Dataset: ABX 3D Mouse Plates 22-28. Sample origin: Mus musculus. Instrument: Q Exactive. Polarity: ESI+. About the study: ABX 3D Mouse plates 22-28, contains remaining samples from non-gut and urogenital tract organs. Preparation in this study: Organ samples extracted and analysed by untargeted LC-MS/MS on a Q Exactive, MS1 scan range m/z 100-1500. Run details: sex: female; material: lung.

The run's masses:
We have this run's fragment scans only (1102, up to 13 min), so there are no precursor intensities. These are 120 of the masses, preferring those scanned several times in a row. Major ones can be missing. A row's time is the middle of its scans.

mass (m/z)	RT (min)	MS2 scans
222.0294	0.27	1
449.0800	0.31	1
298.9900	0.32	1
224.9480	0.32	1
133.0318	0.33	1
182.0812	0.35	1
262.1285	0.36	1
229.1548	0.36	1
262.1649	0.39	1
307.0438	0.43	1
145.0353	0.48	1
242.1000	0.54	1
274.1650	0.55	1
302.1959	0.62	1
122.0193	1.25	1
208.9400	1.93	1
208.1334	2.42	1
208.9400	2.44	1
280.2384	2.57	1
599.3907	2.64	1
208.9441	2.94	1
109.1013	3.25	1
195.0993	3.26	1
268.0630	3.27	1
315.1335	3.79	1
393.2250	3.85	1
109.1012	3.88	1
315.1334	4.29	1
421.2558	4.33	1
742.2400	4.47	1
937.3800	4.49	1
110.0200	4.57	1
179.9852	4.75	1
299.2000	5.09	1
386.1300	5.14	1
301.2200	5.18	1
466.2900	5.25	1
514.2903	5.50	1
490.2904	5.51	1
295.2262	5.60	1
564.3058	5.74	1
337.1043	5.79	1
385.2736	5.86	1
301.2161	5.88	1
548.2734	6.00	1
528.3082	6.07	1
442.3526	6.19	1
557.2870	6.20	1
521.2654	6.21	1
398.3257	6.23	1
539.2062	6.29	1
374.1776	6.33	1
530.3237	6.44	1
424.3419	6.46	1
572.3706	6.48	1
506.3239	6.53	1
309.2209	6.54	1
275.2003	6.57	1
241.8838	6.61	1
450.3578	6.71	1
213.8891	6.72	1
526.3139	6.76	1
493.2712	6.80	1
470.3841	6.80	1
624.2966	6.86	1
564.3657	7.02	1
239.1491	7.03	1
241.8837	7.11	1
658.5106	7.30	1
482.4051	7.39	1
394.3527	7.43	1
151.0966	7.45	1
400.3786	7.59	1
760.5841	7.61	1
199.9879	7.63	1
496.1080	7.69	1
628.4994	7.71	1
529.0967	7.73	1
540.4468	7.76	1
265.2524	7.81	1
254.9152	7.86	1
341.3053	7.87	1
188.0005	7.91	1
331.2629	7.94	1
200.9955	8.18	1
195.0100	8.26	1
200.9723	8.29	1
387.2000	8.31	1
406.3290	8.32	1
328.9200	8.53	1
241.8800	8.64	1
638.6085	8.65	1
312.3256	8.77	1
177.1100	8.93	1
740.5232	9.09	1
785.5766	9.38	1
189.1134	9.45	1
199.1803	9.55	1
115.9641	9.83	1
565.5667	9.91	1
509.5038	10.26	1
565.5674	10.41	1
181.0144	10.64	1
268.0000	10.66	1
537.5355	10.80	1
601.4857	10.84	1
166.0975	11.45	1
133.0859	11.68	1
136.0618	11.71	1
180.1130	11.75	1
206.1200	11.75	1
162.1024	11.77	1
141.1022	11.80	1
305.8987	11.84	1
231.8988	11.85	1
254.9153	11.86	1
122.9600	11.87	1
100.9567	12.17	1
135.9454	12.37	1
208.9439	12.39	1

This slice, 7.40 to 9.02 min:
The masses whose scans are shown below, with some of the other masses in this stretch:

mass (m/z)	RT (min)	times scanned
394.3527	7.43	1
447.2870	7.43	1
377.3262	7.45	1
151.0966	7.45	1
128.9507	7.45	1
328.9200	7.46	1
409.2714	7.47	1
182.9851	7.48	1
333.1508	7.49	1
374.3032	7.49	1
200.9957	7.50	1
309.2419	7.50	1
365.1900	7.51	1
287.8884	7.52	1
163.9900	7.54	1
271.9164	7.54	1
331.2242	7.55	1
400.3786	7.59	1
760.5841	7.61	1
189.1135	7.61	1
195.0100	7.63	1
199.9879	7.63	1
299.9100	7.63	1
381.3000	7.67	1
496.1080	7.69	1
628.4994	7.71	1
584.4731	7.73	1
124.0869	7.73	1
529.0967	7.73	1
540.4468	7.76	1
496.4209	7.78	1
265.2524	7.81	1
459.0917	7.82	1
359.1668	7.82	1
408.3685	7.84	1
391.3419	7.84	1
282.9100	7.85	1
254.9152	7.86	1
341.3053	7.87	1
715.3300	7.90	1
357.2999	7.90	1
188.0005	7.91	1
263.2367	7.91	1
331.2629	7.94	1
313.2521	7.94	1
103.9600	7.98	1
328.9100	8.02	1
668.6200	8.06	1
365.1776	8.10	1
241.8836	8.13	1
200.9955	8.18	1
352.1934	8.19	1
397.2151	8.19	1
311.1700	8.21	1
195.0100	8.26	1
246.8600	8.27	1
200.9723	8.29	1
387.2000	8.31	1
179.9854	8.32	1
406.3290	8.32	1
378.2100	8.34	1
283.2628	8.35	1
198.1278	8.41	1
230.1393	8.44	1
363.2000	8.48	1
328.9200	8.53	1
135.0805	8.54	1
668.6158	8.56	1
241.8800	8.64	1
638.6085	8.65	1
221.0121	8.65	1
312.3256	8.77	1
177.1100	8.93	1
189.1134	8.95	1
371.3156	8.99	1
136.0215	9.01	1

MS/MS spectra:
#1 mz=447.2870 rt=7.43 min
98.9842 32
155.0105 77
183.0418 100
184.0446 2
Ion formula probably C23H44O6P+. Another ion of the same compound would help confirm this.
Peak assignments: 98.9842: H4O4P+ | 155.0105: C3H8O5P+ | 183.0418: C5H12O5P+

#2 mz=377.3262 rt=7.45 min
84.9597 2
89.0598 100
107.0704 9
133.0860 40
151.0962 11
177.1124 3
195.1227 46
Likely formula C21H44O5 ([M+H]+, ion C21H45O5+).
Peak assignments: 107.0704: C4H11O3+ | 151.0962: C6H15O4+ | 195.1227: C8H19O5+ loss of C13H26
Candidates for C21H44O5 [M+H]+, with the chance of each: 2-[2-[2-(2-tridecoxyethoxy)ethoxy]ethoxy]ethanol, CCCCCCCCCCCCCOCCOCCOCCOCCO (46%) | 2-[2-[2-[2-(11-methyldodecoxy)ethoxy]ethoxy]ethoxy]ethanol, CC(C)CCCCCCCCCCOCCOCCOCCOCCO (3%) | other (51%)

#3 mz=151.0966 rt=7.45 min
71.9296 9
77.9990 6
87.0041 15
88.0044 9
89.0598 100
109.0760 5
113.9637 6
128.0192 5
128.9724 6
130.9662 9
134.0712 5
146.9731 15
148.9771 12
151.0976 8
Likely formula C6H14O4 ([M+H]+, ion C6H15O4+).
Peak assignments: 89.0598: C4H9O2+ loss of C2H6O2 | 151.0976: precursor
Candidates for C6H14O4 [M+H]+, with the chance of each: Triethylene glycol, OCCOCCOCCO (47%) | other (53%)

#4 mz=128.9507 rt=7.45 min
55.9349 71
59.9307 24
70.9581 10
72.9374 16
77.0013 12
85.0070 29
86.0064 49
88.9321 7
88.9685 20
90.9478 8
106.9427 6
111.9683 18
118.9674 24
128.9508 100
Likely inorganic or metal-containing ion.

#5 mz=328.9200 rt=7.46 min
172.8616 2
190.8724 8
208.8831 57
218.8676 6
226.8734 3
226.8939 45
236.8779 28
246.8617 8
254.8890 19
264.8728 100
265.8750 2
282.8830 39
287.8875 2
Likely inorganic or metal-containing ion.

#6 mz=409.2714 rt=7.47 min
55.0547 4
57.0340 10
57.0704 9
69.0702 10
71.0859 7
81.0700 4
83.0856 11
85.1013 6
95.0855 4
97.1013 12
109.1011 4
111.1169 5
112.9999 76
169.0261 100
Likely formula C20H41O6P ([M+H]+, ion C20H42O6P+).
Peak assignments: 57.0340: C3H5O+ | 57.0704: C4H9+ | 69.0702: C5H9+ | 71.0859: C5H11+ | 81.0700: C6H9+ | 83.0856: C6H11+ | 85.1013: C6H13+ | 95.0855: C7H11+ | 97.1013: C7H13+ | 111.1169: C8H15+ | 112.9999: CH6O4P+ | 169.0261: C4H10O5P+
Candidates for C20H41O6P [M+H]+, with the chance of each: CCCCCCCCCCCCCCCC1OCC(COP(=O)(O)OC)O1 (in silico) (19%) | other (81%)

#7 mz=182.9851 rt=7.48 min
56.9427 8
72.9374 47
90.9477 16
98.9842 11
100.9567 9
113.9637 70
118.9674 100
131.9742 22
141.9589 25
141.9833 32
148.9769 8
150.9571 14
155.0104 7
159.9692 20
Likely inorganic or metal-containing ion.

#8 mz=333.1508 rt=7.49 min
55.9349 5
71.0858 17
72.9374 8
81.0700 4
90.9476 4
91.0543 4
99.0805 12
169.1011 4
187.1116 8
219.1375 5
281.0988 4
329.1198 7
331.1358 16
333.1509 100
Reads as iron adduct ion (FeC16H27N3O+). A better scan would help confirm this.

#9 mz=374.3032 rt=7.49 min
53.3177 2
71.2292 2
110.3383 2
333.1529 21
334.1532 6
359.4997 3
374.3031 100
Ion formula C22H41NNaO2+; adduct and structure open. Another ion of the same compound would help confirm this.

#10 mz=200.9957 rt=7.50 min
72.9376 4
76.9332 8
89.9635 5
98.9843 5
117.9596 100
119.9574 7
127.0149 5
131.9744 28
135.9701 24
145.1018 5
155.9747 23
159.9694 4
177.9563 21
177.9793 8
Likely inorganic or metal-containing ion.

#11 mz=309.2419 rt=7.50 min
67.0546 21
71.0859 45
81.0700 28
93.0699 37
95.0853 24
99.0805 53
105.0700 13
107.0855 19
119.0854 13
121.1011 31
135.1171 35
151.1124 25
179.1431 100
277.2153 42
Tentatively the lipid FA 18:3;O methyl ester (C19H32O3, [M+H]+).
Peak assignments: 67.0546: C5H7+ | 71.0859: C5H11+ | 81.0700: C6H9+ | 93.0699: C7H9+ | 95.0853: C7H11+ | 99.0805: C6H11O+ | 105.0700: C8H9+ | 107.0855: C8H11+ | 119.0854: C9H11+ loss of C10H22O3 | 121.1011: C9H13+ loss of C10H20O3 | 135.1171: C10H15+ loss of C9H18O3 | 151.1124: C10H15O+ loss of C9H18O2 | 179.1431: C12H19O+ loss of C7H14O2 | 277.2153: C18H29O2+ loss of CH4O

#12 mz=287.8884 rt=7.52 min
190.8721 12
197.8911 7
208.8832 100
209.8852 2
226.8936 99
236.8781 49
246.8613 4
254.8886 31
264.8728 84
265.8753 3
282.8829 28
Likely inorganic or metal-containing ion.

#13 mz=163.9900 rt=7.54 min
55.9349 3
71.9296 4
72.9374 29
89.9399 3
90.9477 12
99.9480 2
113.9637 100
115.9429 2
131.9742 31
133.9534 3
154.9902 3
Likely inorganic or metal-containing ion.

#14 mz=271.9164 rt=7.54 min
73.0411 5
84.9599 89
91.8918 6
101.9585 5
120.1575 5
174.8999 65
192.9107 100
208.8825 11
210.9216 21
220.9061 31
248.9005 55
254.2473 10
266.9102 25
Likely inorganic or metal-containing ion.

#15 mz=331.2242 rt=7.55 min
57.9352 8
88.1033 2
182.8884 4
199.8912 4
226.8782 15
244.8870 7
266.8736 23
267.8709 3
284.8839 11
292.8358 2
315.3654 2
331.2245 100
Elutes with scan 11, and together they fit one molecule, C19H32O3, as [M+H]+ there and [M+Na]+ here. That would make the ion C19H32NaO3+.

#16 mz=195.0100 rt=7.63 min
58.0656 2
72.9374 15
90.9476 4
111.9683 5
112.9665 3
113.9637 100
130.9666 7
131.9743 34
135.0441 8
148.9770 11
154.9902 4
Likely inorganic or metal-containing ion.

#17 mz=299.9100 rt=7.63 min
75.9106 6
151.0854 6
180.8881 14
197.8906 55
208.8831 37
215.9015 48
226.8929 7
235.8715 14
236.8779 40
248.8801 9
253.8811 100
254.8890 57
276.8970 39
Likely inorganic or metal-containing ion.

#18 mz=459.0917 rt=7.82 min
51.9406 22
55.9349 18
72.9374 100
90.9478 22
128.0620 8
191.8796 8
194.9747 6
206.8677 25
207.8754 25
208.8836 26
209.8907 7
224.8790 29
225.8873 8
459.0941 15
Likely inorganic or metal-containing ion.

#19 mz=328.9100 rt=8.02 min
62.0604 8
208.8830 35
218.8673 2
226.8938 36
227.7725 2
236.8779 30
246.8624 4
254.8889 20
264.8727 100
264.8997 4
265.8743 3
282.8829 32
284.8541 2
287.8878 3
Likely inorganic or metal-containing ion.

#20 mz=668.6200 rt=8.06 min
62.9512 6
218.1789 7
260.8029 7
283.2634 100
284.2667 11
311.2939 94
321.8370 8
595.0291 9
Ion formula probably C41H82NO5+.
Peak assignments: 283.2634: C18H35O2+ | 311.2939: C20H39O2+

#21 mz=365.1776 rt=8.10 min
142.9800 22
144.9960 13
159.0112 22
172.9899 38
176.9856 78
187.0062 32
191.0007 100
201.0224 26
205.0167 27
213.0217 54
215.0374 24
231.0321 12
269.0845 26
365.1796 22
Reads as calcium adduct ion (CaC14H33N2O4S+).

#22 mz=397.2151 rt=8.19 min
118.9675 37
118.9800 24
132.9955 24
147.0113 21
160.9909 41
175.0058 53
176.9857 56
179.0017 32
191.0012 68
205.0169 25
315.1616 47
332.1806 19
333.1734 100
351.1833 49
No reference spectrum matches. No confident formula.

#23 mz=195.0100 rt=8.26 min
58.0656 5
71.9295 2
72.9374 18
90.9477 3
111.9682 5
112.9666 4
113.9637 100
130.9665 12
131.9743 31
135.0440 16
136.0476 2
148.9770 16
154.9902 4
Likely inorganic or metal-containing ion.

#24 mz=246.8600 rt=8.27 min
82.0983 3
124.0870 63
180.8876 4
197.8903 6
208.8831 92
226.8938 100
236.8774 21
Likely inorganic or metal-containing ion.

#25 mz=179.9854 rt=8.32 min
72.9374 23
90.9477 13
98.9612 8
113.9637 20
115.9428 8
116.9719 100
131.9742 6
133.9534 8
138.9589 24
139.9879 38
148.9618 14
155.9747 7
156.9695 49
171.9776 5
Reads as iron adduct ion (FeC5H6N3O+).

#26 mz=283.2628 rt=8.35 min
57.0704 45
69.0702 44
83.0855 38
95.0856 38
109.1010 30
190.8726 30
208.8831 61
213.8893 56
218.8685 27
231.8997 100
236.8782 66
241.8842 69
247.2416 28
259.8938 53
Ion formula probably C18H35O2+. Much of the strong signal is not assigned to this ion.

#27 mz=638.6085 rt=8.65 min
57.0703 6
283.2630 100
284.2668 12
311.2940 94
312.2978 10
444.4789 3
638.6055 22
Ion formula C40H80NO4+; adduct and structure open.
Peak assignments: 57.0703: C4H9+ | 283.2630: C18H35O2+ | 311.2940: C20H39O2+ | 638.6055: precursor

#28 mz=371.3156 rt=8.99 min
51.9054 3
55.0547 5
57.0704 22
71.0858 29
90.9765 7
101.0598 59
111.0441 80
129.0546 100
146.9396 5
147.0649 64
Level 2: Di(2-ethylhexyl) adipate | C22H42O4 | [M+H]+ | CCCCC(CC)COC(=O)CCCCC(=O)OCC(CC)CCCC A positional isomer or stereoisomer could give the same spectrum.
Peak assignments: 55.0547: C4H7+ | 57.0704: C4H9+ | 71.0858: C5H11+ | 101.0598: C5H9O2+ | 111.0441: C6H7O2+ | 129.0546: C6H9O3+ | 147.0649: C6H11O4+

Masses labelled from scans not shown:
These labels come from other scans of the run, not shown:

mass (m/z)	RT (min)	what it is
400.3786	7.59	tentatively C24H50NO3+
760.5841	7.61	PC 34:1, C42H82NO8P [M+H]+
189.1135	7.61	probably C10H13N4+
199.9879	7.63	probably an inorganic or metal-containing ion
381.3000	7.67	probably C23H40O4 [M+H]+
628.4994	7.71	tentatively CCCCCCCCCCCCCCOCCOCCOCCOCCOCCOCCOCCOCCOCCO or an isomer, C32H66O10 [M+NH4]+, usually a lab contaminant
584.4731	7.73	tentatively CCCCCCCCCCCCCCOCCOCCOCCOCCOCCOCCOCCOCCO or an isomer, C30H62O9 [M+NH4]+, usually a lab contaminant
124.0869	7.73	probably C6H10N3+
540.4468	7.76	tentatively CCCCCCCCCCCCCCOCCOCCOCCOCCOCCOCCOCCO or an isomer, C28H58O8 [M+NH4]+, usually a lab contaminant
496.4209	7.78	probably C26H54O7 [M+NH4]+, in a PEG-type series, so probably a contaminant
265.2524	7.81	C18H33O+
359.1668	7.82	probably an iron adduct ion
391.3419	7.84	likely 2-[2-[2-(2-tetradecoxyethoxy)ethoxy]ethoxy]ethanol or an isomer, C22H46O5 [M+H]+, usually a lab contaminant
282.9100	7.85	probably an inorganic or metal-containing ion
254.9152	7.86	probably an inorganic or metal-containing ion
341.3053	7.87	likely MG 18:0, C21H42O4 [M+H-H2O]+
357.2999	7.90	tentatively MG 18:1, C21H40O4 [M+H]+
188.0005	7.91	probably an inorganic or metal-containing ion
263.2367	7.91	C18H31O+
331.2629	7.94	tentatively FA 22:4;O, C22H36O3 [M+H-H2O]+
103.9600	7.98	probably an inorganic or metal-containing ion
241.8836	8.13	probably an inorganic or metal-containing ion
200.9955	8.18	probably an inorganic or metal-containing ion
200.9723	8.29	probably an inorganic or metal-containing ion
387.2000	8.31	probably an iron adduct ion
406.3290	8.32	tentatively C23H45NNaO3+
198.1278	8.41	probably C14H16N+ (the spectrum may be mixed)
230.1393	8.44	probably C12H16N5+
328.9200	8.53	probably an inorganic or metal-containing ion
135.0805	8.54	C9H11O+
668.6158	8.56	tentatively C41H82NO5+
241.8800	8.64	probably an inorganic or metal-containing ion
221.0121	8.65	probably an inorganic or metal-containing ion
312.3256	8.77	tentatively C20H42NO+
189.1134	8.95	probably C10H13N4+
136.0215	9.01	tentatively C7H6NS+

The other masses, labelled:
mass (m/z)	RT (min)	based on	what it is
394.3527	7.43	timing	probably [M+NH4]+ of the molecule that gives 377.3262 (C21H44O5)
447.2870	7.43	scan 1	tentatively C23H44O6P+
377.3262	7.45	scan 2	probably C21H44O5 [M+H]+
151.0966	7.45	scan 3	probably C6H14O4 [M+H]+
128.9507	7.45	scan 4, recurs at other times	probably an inorganic or metal-containing ion (perhaps background, or a peak's tail)
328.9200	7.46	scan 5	probably an inorganic or metal-containing ion
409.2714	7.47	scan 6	probably C20H41O6P [M+H]+
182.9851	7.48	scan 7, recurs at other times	probably an inorganic or metal-containing ion (perhaps background, or a peak's tail)
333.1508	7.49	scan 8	probably an iron adduct ion
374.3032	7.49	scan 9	probably C22H41NNaO2+
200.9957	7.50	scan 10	probably an inorganic or metal-containing ion
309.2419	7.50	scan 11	tentatively FA 18:3;O methyl ester, C19H32O3 [M+H]+
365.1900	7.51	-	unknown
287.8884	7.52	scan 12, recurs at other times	probably an inorganic or metal-containing ion (perhaps background, or a peak's tail)
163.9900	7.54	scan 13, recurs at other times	probably an inorganic or metal-containing ion (perhaps background, or a peak's tail)
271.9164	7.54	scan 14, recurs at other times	probably an inorganic or metal-containing ion (perhaps background, or a peak's tail)
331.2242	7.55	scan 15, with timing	probably [M+Na]+ of the molecule that gives 309.2419 (tentatively FA 18:3;O methyl ester)
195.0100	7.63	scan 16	probably an inorganic or metal-containing ion
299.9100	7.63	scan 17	probably an inorganic or metal-containing ion
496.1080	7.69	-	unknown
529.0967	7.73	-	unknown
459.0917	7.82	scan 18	probably an inorganic or metal-containing ion
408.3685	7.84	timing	probably [M+NH4]+ of the molecule that gives 391.3419 (C22H46O5), usually a lab contaminant
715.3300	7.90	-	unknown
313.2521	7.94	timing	probably [M+H-2H2O]+ of the molecule that gives 331.2629 (tentatively FA 22:4;O)
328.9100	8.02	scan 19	probably an inorganic or metal-containing ion
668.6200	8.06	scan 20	tentatively C41H82NO5+
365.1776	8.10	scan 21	probably a calcium adduct ion
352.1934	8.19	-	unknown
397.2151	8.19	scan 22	unknown
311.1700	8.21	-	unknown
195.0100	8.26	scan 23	probably an inorganic or metal-containing ion
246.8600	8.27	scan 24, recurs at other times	probably an inorganic or metal-containing ion (perhaps background, or a peak's tail)
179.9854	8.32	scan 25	probably an iron adduct ion
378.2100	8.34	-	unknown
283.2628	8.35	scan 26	tentatively C18H35O2+ (the spectrum may be mixed)
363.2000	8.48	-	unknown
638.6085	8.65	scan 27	C40H80NO4+
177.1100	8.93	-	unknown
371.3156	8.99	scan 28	putatively Di(2-ethylhexyl) adipate, C22H42O4 [M+H]+, usually a lab contaminant

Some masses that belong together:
- At 7.45 min, 2 masses probably come from one molecule, C21H44O5: 377.3262 [M+H]+ and 394.3527 [M+NH4]+.
- At 7.50 min, 2 masses probably come from one molecule, tentatively FA 18:3;O methyl ester (C19H32O3): 309.2419 [M+H]+ and 331.2242 [M+Na]+.
- At 7.84 min, 2 masses probably come from one molecule, likely 2-[2-[2-(2-tetradecoxyethoxy)ethoxy]ethoxy]ethanol or an isomer (C22H46O5), usually a lab contaminant: 391.3419 [M+H]+ and 408.3685 [M+NH4]+.
- At 7.94 min, 2 masses probably come from one molecule, tentatively FA 22:4;O (C22H36O3): 331.2629 [M+H-H2O]+ and 313.2521 [M+H-2H2O]+.